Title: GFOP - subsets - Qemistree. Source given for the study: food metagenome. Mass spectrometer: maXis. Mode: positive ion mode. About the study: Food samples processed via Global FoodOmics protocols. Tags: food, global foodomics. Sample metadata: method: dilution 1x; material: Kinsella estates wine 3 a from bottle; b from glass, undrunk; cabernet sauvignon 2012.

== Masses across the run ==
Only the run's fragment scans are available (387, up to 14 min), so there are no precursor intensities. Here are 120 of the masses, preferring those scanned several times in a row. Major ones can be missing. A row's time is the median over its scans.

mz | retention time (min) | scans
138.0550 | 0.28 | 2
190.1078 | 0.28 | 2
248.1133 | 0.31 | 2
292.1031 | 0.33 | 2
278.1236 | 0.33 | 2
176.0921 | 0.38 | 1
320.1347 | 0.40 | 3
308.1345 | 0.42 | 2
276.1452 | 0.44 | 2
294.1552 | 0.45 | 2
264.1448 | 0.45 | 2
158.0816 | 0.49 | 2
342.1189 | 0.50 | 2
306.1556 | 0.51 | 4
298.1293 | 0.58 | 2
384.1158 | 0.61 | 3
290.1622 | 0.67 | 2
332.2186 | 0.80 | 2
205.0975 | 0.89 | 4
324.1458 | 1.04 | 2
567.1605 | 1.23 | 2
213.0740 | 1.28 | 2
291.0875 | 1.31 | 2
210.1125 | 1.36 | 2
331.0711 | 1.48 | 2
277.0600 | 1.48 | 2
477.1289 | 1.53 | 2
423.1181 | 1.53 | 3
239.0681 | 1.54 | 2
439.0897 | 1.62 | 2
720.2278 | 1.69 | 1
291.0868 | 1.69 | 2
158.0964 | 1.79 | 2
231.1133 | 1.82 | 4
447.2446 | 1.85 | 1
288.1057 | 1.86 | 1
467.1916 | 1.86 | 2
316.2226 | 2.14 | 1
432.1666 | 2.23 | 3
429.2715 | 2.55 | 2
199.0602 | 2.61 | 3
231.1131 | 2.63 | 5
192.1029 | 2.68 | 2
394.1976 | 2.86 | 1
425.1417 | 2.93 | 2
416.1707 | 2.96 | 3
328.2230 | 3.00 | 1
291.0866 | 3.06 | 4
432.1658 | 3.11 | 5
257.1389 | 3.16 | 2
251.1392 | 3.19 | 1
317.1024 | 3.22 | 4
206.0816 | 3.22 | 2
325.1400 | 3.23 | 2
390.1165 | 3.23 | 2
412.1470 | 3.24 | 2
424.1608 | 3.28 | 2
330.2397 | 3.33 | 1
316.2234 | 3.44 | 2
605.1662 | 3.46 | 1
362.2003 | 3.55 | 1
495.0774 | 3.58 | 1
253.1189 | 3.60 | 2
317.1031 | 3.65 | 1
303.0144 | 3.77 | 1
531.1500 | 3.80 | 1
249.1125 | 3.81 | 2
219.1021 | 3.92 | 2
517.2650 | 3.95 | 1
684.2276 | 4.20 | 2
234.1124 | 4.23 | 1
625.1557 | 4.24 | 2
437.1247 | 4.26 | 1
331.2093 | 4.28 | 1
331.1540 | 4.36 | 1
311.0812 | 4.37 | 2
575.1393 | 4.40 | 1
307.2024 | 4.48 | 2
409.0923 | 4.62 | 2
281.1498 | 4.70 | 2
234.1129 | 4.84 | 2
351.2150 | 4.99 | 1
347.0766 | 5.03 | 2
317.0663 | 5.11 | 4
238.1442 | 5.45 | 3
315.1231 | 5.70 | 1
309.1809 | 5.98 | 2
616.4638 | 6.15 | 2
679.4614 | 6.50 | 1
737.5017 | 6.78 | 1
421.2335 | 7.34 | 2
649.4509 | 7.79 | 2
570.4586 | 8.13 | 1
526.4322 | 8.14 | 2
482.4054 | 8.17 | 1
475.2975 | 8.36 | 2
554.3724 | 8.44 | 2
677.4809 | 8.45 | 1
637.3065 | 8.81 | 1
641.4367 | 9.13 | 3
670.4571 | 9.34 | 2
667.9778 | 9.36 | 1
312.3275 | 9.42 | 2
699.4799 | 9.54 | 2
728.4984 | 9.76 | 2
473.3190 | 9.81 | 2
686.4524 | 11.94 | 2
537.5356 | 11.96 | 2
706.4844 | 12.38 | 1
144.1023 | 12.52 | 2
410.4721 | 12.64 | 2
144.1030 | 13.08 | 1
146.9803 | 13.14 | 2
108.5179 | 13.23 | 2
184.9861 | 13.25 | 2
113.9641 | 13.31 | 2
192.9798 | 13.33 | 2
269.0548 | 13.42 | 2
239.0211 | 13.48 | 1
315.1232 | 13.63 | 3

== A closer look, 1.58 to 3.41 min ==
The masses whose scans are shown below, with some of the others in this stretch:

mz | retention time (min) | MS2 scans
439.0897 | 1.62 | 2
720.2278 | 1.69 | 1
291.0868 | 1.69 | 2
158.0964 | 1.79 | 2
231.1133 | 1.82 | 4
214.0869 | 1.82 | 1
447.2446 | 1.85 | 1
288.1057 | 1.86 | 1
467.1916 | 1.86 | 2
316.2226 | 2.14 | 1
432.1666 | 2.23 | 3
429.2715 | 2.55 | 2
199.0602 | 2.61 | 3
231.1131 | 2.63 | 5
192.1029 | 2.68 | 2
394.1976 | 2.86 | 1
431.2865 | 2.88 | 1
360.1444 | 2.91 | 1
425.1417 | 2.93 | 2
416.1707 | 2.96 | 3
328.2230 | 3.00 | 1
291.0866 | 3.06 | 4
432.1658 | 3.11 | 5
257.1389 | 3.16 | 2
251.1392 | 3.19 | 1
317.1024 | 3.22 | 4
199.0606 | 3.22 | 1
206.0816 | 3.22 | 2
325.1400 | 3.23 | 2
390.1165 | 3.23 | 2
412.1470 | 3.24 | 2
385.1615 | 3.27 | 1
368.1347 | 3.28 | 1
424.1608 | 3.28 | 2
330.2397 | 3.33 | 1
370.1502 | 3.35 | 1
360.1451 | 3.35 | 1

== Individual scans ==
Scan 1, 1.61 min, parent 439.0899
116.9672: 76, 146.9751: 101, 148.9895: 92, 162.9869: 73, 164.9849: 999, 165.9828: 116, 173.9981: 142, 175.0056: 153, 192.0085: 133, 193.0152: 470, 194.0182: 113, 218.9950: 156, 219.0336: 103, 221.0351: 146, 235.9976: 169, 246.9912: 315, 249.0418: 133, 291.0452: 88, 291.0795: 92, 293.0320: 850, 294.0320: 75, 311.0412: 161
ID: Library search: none. Candidate ion formulas, none certain: C15H20N4NaO8S+, score 0.09. Precursor loses C6H10O4 to 293.0320.

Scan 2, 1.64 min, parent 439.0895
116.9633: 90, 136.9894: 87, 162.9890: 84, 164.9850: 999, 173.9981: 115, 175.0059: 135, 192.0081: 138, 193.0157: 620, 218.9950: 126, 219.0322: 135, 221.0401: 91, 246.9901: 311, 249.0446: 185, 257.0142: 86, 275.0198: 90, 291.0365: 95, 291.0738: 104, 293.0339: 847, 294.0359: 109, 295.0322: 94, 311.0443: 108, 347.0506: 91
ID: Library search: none. No formula scored well.

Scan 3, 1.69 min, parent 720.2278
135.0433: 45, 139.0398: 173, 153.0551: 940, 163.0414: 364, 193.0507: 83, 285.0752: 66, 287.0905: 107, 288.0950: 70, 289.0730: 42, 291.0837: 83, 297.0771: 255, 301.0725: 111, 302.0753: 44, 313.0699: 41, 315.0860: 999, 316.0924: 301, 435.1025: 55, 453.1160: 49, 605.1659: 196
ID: Ion formula probably C37H38NO14+. Estimated probability 0.74.
Peak assignments:
  139.0398 C7H7O3+
  153.0551 C8H9O3+
  193.0507 C10H9O4+
  285.0752 C16H13O5+
  297.0771 C17H13O5+
  315.0860 C17H15O6+
  605.1659 C32H29O12+ (C5H9NO2 lost)

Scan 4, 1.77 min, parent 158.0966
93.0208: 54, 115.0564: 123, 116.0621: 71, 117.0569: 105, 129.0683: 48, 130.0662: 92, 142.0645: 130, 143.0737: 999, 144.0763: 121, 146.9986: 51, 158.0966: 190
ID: The ion is C11H12N+. Possibly formed in the source. Estimated probability 0.97.
Peak assignments:
  117.0569 C8H7N+•
  130.0662 C9H8N+ (C2H4 lost)
  142.0645 C10H8N+ (CH4 lost)
  143.0737 C10H9N+•
  158.0966 C11H12N+ precursor

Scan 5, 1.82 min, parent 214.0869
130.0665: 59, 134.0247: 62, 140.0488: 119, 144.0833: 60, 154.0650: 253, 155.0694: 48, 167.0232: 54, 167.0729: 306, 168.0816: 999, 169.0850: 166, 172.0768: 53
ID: Likely formula C13H11NO2 ([M+H]+, ion C13H12NO2+). Estimated probability 0.94.
Peak assignments:
  134.0247 C7H4NO2+ (C6H8 lost)
  140.0488 C10H6N+ (C3H6O2 lost)
  154.0650 C11H8N+ (C2H4O2 lost)
  167.0729 C12H9N+•
  168.0816 C12H10N+ (CH2O2 lost)
  172.0768 C11H10NO+ (C2H2O lost)
Candidates for C13H11NO2 [M+H]+, with the chance of each:
  5-(1H-indol-3-yl)penta-2,4-dienoic acid, O=C(O)C=CC=Cc1c[nH]c2ccccc12 7%
  2-(3H-pyrrolo[1,2-a]indol-3-yl)acetic acid, O=C(O)CC1C=Cn2c1cc1ccccc12 5%
  something else 88%

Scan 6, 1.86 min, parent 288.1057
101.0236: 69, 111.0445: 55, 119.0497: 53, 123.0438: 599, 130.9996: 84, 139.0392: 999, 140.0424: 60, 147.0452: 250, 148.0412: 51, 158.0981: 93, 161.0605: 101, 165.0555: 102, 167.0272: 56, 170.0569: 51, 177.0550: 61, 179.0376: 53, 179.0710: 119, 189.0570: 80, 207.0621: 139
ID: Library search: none. No formula scored well. Fragments with one fitting formula: 111.0445 C6H7O2+, 101.0236 C4H5O3+.

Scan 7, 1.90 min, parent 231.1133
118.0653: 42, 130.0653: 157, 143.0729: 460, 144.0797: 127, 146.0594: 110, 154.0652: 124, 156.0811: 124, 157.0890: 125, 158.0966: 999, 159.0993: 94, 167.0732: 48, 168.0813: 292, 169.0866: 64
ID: [M+H]+, C13H14N2O2, CC1NC(C(=O)O)Cc2c1[nH]c1ccccc21, Tetrahydroharman-3-carboxylic acid [level 2]. Compound class: Alkaloids and derivatives > Harmala alkaloids.
Peak assignments:
  118.0653 C8H8N+ (C5H7NO2 lost)
  130.0653 C9H8N+ indolylmethyl (quinolinium)
  143.0729 C10H9N+•
  146.0594 C9H8NO+ (C4H7NO lost)
  154.0652 C11H8N+ (C2H7NO2 lost)
  156.0811 C11H10N+ (C2H5NO2 lost)
  157.0890 C11H11N+•
  158.0966 C11H12N+ (C2H3NO2 lost)
  168.0813 C12H10N+ (CH5NO2 lost)

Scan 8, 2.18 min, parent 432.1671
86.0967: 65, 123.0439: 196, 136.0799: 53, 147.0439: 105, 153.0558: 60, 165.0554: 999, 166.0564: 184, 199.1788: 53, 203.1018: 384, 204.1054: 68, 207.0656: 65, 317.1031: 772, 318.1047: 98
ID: Ion formula probably C22H26NO8+. Estimated probability 0.81.
Peak assignments:
  86.0967 C5H12N+
  123.0439 C7H7O2+
  147.0439 C9H7O2+
  153.0558 C8H9O3+
  165.0554 C9H9O3+
  207.0656 C11H11O4+
  317.1031 C17H17O6+ (C5H9NO2 lost)

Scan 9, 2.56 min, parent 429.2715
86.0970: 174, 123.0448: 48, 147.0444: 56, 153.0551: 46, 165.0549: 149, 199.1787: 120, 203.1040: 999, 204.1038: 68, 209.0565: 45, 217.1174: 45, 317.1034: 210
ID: Likely formula C20H36N4O6 ([M+H]+, ion C20H37N4O6+). Estimated probability 0.97. Class: Polypeptides.
Peak assignments:
  86.0970 C5H12N+
  123.0448 C7H7O2+
  147.0444 C9H7O2+
  153.0551 C8H9O3+
  165.0549 C9H9O3+
  203.1040 C8H15N2O4+
  209.0565 C9H9N2O4+

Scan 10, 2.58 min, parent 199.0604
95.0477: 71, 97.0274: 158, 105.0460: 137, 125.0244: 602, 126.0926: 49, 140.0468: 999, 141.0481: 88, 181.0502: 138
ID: [M+H]+ of C9H10O5; best candidate, uncertain: Syringic acid, COc1cc(C(=O)O)cc(OC)c1O. This spectrum alone may not be enough to confirm it. Estimated probability 0.51.
Peak assignments:
  125.0244 C6H5O3+ (C3H6O2 lost)
  140.0468 C7H8O3+•
  181.0502 C9H9O4+ (H2O lost)
Candidates for C9H10O5 [M+H]+, with the chance of each:
  Syringic acid, COc1cc(C(=O)O)cc(OC)c1O 51%
  something else 49%

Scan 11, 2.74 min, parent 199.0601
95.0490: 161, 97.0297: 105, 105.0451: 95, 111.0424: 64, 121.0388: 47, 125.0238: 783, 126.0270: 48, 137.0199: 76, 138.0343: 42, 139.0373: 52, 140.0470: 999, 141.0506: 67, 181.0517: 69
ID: Ion formula probably C9H11O5+. This spectrum alone may not be enough to confirm it. Estimated probability 0.72.
Peak assignments:
  95.0490 C6H7O+ (C3H4O4 lost)
  125.0238 C6H5O3+ (C3H6O2 lost)
  140.0470 C7H8O3+•
Candidates for C9H10O5 [M+H]+, with the chance of each:
  Syringic acid, COc1cc(C(=O)O)cc(OC)c1O 47%
  something else 53%

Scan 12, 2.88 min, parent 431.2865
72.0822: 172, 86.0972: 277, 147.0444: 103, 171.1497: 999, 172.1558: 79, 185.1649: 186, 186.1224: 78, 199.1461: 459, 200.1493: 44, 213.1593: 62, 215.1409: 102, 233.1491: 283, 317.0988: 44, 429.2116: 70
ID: Likely formula C20H38N4O6 ([M+H]+, ion C20H39N4O6+). Estimated probability 0.99.
Peak assignments:
  86.0972 C5H12N+
  147.0444 C9H7O2+
  171.1497 C9H19N2O+
  185.1649 C10H21N2O+
  213.1593 C11H21N2O2+
  233.1491 C10H21N2O4+ (C10H18N2O2 lost)
Candidates for C20H38N4O6 [M+H]+, with the chance of each:
  CC(C)CC(NC(=O)C(NC(=O)C(N)C(C)C)C(C)C)C(=O)NC(C(=O)O)C(C)O (in silico) 8%
  CCC(C)C(NC(=O)C(NC(=O)C(N)C(C)C)C(C)C)C(=O)NC(C(=O)O)C(C)O (in silico) 5%
  something else 87%

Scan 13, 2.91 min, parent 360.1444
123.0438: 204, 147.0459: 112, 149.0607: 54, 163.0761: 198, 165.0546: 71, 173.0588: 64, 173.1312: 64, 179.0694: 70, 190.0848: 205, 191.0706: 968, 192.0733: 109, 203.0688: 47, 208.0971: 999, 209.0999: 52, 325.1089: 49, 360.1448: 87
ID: Likely formula C19H21NO6 ([M+H]+, ion C19H22NO6+). Estimated probability 0.97. Class: Flavonoids.
Peak assignments:
  123.0438 C7H7O2+
  149.0607 C9H9O2+
  163.0761 C10H11O2+ (C9H11NO4 lost)
  165.0546 C9H9O3+ (C10H13NO3 lost)
  191.0706 C11H11O3+ (C8H11NO3 lost)
  208.0971 C11H14NO3+ (C8H8O3 lost)
  325.1089 C19H17O5+ (H2O + NH3 lost)
  360.1448 C19H22NO6+ precursor
Candidates for C19H21NO6 [M+H]+, with the chance of each:
  Oc1ccc(C2Oc3cc(O)c(C4CCCN4)c(O)c3CC2O)cc1O (in silico) 12%
  Oc1ccc(C2Oc3c(c(O)cc(O)c3C3CCCN3)CC2O)cc1O (in silico) 3%
  something else 85%

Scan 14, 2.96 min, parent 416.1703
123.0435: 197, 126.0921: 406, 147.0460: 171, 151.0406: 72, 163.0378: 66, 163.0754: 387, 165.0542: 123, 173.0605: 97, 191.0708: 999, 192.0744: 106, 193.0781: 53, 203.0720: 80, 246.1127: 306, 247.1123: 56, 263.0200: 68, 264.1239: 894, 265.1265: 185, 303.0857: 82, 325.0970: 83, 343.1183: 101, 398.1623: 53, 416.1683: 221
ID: Likely formula C22H25NO7 ([M+H]+, ion C22H26NO7+). Estimated probability 0.93. Class: Flavonoids.
Peak assignments:
  123.0435 C7H7O2+
  126.0921 C7H12NO+
  163.0754 C10H11O2+
  165.0542 C9H9O3+
  173.0605 C11H9O2+
  191.0708 C11H11O3+
  246.1127 C14H16NO3+ (C8H10O4 lost)
  247.1123 C18H15O+ (C4H11NO6 lost)
  263.0200 C12H7O7+ (C10H19N lost)
  264.1239 C14H18NO4+ (C8H8O3 lost)
  303.0857 C16H15O6+ (C6H11NO lost)
  343.1183 C19H19O6+ (C3H7NO lost)
  416.1683 C22H26NO7+ precursor

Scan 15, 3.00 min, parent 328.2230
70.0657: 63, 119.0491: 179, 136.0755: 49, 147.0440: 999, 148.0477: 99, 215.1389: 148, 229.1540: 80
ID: Likely formula C16H29N3O4 ([M+H]+, ion C16H30N3O4+). A better scan would help confirm this. Estimated probability 0.80.
Peak assignments:
  70.0657 C4H8N+
  119.0491 C8H7O+
  136.0755 C8H10NO+ (C8H20N2O3 lost)
  147.0440 C9H7O2+
  215.1389 C10H19N2O3+ (C6H11NO lost)
Candidates for C16H29N3O4 [M+H]+, with the chance of each:
  CCC(C)C(NC(=O)C1CCCN1C(=O)C(N)C(C)C)C(=O)O 23%
  Diprotin B, CC(C)CC(NC(=O)C1CCCN1C(=O)C(N)C(C)C)C(=O)O 15%
  Ile-Pro-Val, CCC(C)C(N)C(=O)N1CCCC1C(=O)NC(C(=O)O)C(C)C 3%
  something else 59%

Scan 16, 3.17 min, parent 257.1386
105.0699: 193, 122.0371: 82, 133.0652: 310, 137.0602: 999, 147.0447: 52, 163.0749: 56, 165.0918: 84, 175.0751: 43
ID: Likely formula C13H20O5 ([M+H]+, ion C13H21O5+). Estimated probability 0.97.
Peak assignments:
  105.0699 C8H9+ (C5H12O5 lost)
  133.0652 C9H9O+
  137.0602 C8H9O2+ (C5H12O3 lost)
  163.0749 C10H11O2+
  165.0918 C10H13O2+ (C3H8O3 lost)
  175.0751 C11H11O2+
Candidates for C13H20O5 [M+H]+, with the chance of each:
  2-[4-(3-Hydroxypropyl)-2-methoxyphenoxy]-1,3-propanediol, COc1cc(CCCO)ccc1OC(CO)CO 50%
  something else 50%

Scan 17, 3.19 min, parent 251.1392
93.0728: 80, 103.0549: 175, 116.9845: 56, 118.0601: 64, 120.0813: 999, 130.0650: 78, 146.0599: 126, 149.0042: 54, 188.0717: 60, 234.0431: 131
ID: Tentatively 2-[[(2S)-2-aminobutanoyl]amino]-3-phenylpropanoic acid, CCC(N)C(=O)NC(Cc1ccccc1)C(=O)O or a related isomer (C13H18N2O3, [M+H]+). Estimated probability 0.50. Class: Carboxylic acids and derivatives.
Peak assignments:
  103.0549 C8H7+ (C5H12N2O3 lost)
  120.0813 C8H10N+ (C5H9NO3 lost)
  130.0650 C9H8N+ (C4H11NO3 lost)
  146.0599 C9H8NO+ (C4H11NO2 lost)
  188.0717 C11H10NO2+

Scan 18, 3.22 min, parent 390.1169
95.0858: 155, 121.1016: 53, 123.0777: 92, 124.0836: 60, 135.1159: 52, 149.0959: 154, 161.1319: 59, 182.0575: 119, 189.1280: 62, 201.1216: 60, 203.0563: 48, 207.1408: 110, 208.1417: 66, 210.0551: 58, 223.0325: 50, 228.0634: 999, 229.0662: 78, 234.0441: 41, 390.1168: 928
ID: Likely formula C17H21NO8 ([M+Na]+, ion C17H21NNaO8+). Estimated probability 0.94.
Peak assignments:
  95.0858 C7H11+
  121.1016 C9H13+
  123.0777 C6H12NaO+
  149.0959 C10H13O+
  161.1319 C12H17+
  182.0575 C10H9NNaO+
  189.1280 C13H17O+
  203.0563 C8H11O6+ (C9H10NNaO2 lost)
  210.0551 C13H8NO2+
  228.0634 C11H11NNaO3+ (C6H10O5 lost)
  390.1168 C17H21NNaO8+ precursor

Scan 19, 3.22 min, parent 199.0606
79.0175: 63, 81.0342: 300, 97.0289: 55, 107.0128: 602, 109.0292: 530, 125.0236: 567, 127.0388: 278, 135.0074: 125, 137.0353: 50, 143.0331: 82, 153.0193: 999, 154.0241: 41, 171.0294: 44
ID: Likely Ethyl gallate, CCOC(=O)c1cc(O)c(O)c(O)c1 (C9H10O5, [M+H]+). Estimated probability 0.90. Class: Benzene and substituted derivatives.
Peak assignments:
  79.0175 C5H3O+ (C4H8O4 lost)
  81.0342 C5H5O+ (C4H6O4 lost)
  97.0289 C5H5O2+ (C4H6O3 lost)
  109.0292 C6H5O2+ (C3H6O3 lost)
  125.0236 C6H5O3+ (C3H6O2 lost)
  127.0388 C6H7O3+ (C3H4O2 lost)
  153.0193 C7H5O4+ (C2H6O lost)
  171.0294 C7H7O5+ (C2H4 lost)
Candidates for C9H10O5 [M+H]+, with the chance of each:
  Ethyl gallate, CCOC(=O)c1cc(O)c(O)c(O)c1 90%
  something else 10%

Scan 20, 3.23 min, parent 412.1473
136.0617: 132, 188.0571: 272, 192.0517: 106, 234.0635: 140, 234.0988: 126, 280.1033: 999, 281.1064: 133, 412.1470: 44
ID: Likely formula C16H21N5O8 ([M+H]+, ion C16H22N5O8+). Estimated probability 0.99. Class: Purine nucleosides.
Peak assignments:
  136.0617 C5H6N5+
  188.0571 C8H6N5O+
  192.0517 C7H6N5O2+
  234.0635 C9H8N5O3+ (C7H14O5 lost)
  234.0988 C10H12N5O2+ (C6H10O6 lost)
  280.1033 C10H18NO8+ (C6H4N4 lost)
  412.1470 C16H22N5O8+ precursor
Candidates for C16H21N5O8 [M+H]+, with the chance of each:
  CCOC(=O)CC(Nc1ncnc2c1ncn2C1OC(CO)C(O)C1O)C(=O)O (in silico) 17%
  CCOC(=O)C(CC(=O)O)Nc1ncnc2c1ncn2C1OC(CO)C(O)C1O (in silico) 5%
  something else 78%

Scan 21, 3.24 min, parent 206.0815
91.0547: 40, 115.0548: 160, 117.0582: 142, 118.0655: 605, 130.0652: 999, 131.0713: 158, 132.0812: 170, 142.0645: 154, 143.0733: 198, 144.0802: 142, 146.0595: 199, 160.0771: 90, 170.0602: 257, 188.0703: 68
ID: Putatively Indolelactic acid (C11H11NO3, [M+H]+): O=C(O)C(O)Cc1c[nH]c2ccccc12. Class: Organoheterocyclic compounds > Indoles and derivatives.
Peak assignments:
  91.0547 C7H7+ (C4H5NO3 lost)
  115.0548 C9H7+ (C2H5NO3 lost)
  117.0582 C8H7N+•
  118.0655 C8H8N+ (C3H4O3 lost)
  130.0652 C9H8N+ indolylmethyl (quinolinium)
  132.0812 C9H10N+ (C2H2O3 lost)
  142.0645 C10H8N+ (CH2O2 + H2O lost)
  143.0733 C10H9N+•
  144.0802 C10H10N+ (CH2O3 lost)
  146.0595 C9H8NO+ (C2H4O2 lost)
  170.0602 C11H8NO+ (2 H2O lost)
  188.0703 C11H10NO2+ (H2O lost)

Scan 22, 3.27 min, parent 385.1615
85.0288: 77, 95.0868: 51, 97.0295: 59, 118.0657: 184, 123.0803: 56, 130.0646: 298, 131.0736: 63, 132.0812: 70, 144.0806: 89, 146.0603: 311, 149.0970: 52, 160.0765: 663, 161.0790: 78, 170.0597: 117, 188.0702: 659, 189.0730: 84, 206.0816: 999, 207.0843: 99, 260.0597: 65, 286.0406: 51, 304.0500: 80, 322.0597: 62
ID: Comes out with scan 18, and the two masses fit one molecule, C17H21NO8, as [M+Na]+ there and [M+NH4]+ here. That would make the ion C17H25N2O8+.
Peak assignments:
  85.0288 C4H5O2+
  97.0295 C5H5O2+
  118.0657 C8H8N+
  123.0803 C8H11O+
  130.0646 C9H8N+
  132.0812 C9H10N+
  144.0806 C10H10N+
  146.0603 C9H8NO+
  149.0970 C10H13O+
  160.0765 C10H10NO+
  170.0597 C11H8NO+
  188.0702 C11H10NO2+ (C6H15NO6 lost)
  206.0816 C11H12NO3+ (C6H13NO5 lost)
Candidates for C17H21NO8 [M+NH4]+, with the chance of each:
  O=C(O)C(Cc1c[nH]c2ccccc12)OC1OC(CO)C(O)C(O)C1O (in silico) 12%
  something else 88%

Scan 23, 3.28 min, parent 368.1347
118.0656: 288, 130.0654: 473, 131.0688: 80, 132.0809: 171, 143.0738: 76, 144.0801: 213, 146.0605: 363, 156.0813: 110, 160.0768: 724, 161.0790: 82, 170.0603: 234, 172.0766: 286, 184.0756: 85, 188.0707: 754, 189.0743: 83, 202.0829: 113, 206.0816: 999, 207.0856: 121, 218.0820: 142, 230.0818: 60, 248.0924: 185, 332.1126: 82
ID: Elutes with scan 18, and together they fit one molecule, C17H21NO8, as [M+Na]+ there and [M+H]+ here. So this ion is probably C17H22NO8+.
Peak assignments:
  118.0656 C8H8N+
  130.0654 C9H8N+
  132.0809 C9H10N+
  144.0801 C10H10N+
  146.0605 C9H8NO+
  156.0813 C11H10N+
  160.0768 C10H10NO+
  170.0603 C11H8NO+ (C6H14O7 lost)
  172.0766 C11H10NO+ (C6H12O7 lost)
  184.0756 C12H10NO+ (C5H12O7 lost)
  188.0707 C11H10NO2+ (C6H12O6 lost)
  206.0816 C11H12NO3+ (C6H10O5 lost)
  218.0820 C12H12NO3+ (C5H10O5 lost)
  230.0818 C13H12NO3+ (C4H10O5 lost)
  248.0924 C13H14NO4+ (C4H8O4 lost)
  332.1126 C17H18NO6+ (2 H2O lost)
Candidates for C17H21NO8 [M+H]+, with the chance of each:
  O=C(O)C(O)Cc1cn(C2OC(CO)C(O)C(O)C2O)c2ccccc12 (in silico) 17%
  something else 83%

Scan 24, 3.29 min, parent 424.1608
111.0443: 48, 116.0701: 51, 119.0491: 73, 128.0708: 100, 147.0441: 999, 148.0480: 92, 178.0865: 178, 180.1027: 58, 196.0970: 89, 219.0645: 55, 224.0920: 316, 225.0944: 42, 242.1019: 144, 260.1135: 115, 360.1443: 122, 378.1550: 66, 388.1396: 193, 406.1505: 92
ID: Likely formula C20H25NO9 ([M+H]+, ion C20H26NO9+). Estimated probability 0.99.
Peak assignments:
  111.0443 C6H7O2+
  116.0701 C5H10NO2+
  119.0491 C8H7O+
  128.0708 C6H10NO2+
  147.0441 C9H7O2+
  178.0865 C10H12NO2+
  180.1027 C10H14NO2+
  196.0970 C10H14NO3+
  224.0920 C11H14NO4+
  242.1019 C11H16NO5+ (C9H10O4 lost)
  260.1135 C11H18NO6+ (C9H8O3 lost)
  360.1443 C19H22NO6+ (CH2O2 + H2O lost)
  378.1550 C19H24NO7+ (CH2O2 lost)
  388.1396 C20H22NO7+ (2 H2O lost)
  406.1505 C20H24NO8+ (H2O lost)
Candidates for C20H25NO9 [M+H]+, with the chance of each:
  O=C(C=Cc1ccc(O)cc1)OCC1OC(O)(CN2CCCC2C(=O)O)C(O)C1O (in silico) 10%
  O=C(C=Cc1ccc(O)cc1)OC1COC(O)(CN2CCCC2C(=O)O)C(O)C1O (in silico) 4%
  something else 86%

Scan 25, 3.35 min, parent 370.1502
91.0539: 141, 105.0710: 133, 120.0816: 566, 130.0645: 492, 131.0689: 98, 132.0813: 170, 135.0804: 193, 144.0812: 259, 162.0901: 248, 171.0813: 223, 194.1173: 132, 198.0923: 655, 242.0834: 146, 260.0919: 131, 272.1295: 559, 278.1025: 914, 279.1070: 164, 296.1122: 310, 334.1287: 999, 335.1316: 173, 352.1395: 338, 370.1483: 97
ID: Likely formula C17H23NO8 ([M+H]+, ion C17H24NO8+). Estimated probability 0.98. Class: Carboxylic acids and derivatives.
Peak assignments:
  91.0539 C7H7+
  105.0710 C8H9+
  120.0816 C8H10N+
  130.0645 C9H8N+
  132.0813 C9H10N+
  135.0804 C9H11O+
  144.0812 C10H10N+
  171.0813 C12H11O+ (C5H13NO7 lost)
  194.1173 C11H16NO2+ (C6H8O6 lost)
  198.0923 C13H12NO+
  260.0919 C14H14NO4+
  272.1295 C16H18NO3+
  278.1025 C14H16NO5+ (C3H8O3 lost)
  334.1287 C17H20NO6+ (2 H2O lost)
  352.1395 C17H22NO7+ (H2O lost)
  370.1483 C17H24NO8+ precursor
Candidates for C17H23NO8 [M+H]+, with the chance of each:
  CCOC(=O)C(Cc1ccccc1)NC(=O)C1OC(O)C(O)C(O)C1O (in silico) 18%
  something else 82%

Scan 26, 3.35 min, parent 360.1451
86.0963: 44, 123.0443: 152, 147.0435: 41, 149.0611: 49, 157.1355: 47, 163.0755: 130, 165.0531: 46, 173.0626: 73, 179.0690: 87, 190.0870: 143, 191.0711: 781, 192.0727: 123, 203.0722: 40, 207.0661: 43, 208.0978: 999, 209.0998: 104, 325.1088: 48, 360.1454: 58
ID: Likely formula C19H21NO6 ([M+H]+, ion C19H22NO6+). Estimated probability 0.95. Class: Flavonoids.
Peak assignments:
  86.0963 C5H12N+
  123.0443 C7H7O2+
  147.0435 C9H7O2+
  163.0755 C10H11O2+ (C9H11NO4 lost)
  190.0870 C11H12NO2+ (C8H10O4 lost)
  191.0711 C11H11O3+ (C8H11NO3 lost)
  207.0661 C11H11O4+ (C8H11NO2 lost)
  208.0978 C11H14NO3+ (C8H8O3 lost)
  325.1088 C19H17O5+ (H2O + NH3 lost)
  360.1454 C19H22NO6+ precursor
Candidates for C19H21NO6 [M+H]+, with the chance of each:
  Oc1ccc(C2Oc3cc(O)c(C4CCCN4)c(O)c3CC2O)cc1O (in silico) 12%
  Oc1ccc(C2Oc3c(c(O)cc(O)c3C3CCCN3)CC2O)cc1O (in silico) 3%
  something else 85%

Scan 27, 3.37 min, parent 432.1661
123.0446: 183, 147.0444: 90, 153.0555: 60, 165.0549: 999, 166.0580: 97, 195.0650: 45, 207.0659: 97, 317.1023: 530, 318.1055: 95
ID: Ion formula probably C22H26NO8+. Estimated probability 0.81.
Peak assignments:
  123.0446 C7H7O2+
  147.0444 C9H7O2+
  153.0555 C8H9O3+
  165.0549 C9H9O3+
  195.0650 C10H11O4+
  207.0659 C11H11O4+
  317.1023 C17H17O6+ (C5H9NO2 lost)

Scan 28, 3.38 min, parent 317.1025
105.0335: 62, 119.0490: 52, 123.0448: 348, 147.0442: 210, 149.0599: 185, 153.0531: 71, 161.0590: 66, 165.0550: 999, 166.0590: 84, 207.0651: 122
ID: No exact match. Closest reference: 3`,4,4`,5,7-Pentahydroxyflavan, Oc1cc(O)c2c(c1)OC(c1ccc(O)c(O)c1)CC2O ([M+H]+ 291.0863), shifted by +26.0157 (+C2H2). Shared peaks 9, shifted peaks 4. Likely C17H16O6, observed as [M+H]+. The link is tentative.
Peak assignments:
  119.0490 C8H7O+ (C9H10O5 lost)
  123.0448 C7H7O2+ (C10H10O4 lost)
  147.0442 C9H7O2+ (C8H10O4 lost)
  149.0599 C9H9O2+ (C8H8O4 lost)
  161.0590 C10H9O2+ (C7H8O4 lost)
  165.0550 C9H9O3+ (C8H8O3 lost)
  207.0651 C11H11O4+ (C6H6O2 lost)

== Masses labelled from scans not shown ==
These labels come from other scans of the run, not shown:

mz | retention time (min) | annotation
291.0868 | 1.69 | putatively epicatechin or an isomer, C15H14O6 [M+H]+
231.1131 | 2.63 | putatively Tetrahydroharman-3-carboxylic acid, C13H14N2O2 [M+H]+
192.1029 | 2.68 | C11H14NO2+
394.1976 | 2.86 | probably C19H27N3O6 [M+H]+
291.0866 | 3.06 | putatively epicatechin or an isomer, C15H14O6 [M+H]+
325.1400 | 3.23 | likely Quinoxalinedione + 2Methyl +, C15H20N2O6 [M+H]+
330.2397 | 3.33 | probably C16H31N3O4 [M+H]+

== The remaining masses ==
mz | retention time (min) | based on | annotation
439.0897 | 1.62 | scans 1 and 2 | unknown
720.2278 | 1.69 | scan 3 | tentatively C37H38NO14+
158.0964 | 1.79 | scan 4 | probably C11H12N+
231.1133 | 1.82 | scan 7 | putatively Tetrahydroharman-3-carboxylic acid, C13H14N2O2 [M+H]+
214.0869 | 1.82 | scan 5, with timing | probably [M+H-NH3]+ of the molecule that gives 231.1133 (putatively Tetrahydroharman-3-carboxylic acid)
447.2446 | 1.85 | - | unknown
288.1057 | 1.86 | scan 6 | unknown
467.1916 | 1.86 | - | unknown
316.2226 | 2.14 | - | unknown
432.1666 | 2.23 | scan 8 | tentatively C22H26NO8+
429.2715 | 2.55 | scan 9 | probably C20H36N4O6 [M+H]+
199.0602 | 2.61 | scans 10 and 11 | tentatively Syringic acid, C9H10O5 [M+H]+
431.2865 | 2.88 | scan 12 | probably C20H38N4O6 [M+H]+
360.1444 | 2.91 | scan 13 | probably C19H21NO6 [M+H]+
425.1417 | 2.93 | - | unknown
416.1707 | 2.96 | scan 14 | probably C22H25NO7 [M+H]+
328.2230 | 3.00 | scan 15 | probably C16H29N3O4 [M+H]+
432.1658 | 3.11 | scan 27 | tentatively C22H26NO8+
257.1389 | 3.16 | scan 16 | probably C13H20O5 [M+H]+
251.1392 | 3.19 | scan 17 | tentatively 2-[[(2S)-2-aminobutanoyl]amino]-3-phenylpropanoic acid or an isomer, C13H18N2O3 [M+H]+
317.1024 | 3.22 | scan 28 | probably C17H16O6 [M+H]+
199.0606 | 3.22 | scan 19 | likely Ethyl gallate, C9H10O5 [M+H]+
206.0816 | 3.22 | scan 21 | putatively Indolelactic acid, C11H11NO3 [M+H]+
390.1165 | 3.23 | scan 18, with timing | probably [M+Na]+ of the molecule that gives 368.1347 (C17H21NO8)
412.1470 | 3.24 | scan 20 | probably C16H21N5O8 [M+H]+
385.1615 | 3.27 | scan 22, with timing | probably [M+NH4]+ of the molecule that gives 368.1347 (C17H21NO8)
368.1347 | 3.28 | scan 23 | probably C17H21NO8 [M+H]+
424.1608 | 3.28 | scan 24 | probably C20H25NO9 [M+H]+
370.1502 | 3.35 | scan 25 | probably C17H23NO8 [M+H]+
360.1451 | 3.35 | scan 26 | probably C19H21NO6 [M+H]+

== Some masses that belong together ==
- At 1.82 min, 2 masses probably come from one molecule, putatively Tetrahydroharman-3-carboxylic acid (C13H14N2O2): 231.1133 [M+H]+ and 214.0869 [M+H-NH3]+.
- At 3.28 min, 3 masses probably come from one molecule, C17H21NO8: 368.1347 [M+H]+, 390.1165 [M+Na]+ and 385.1615 [M+NH4]+.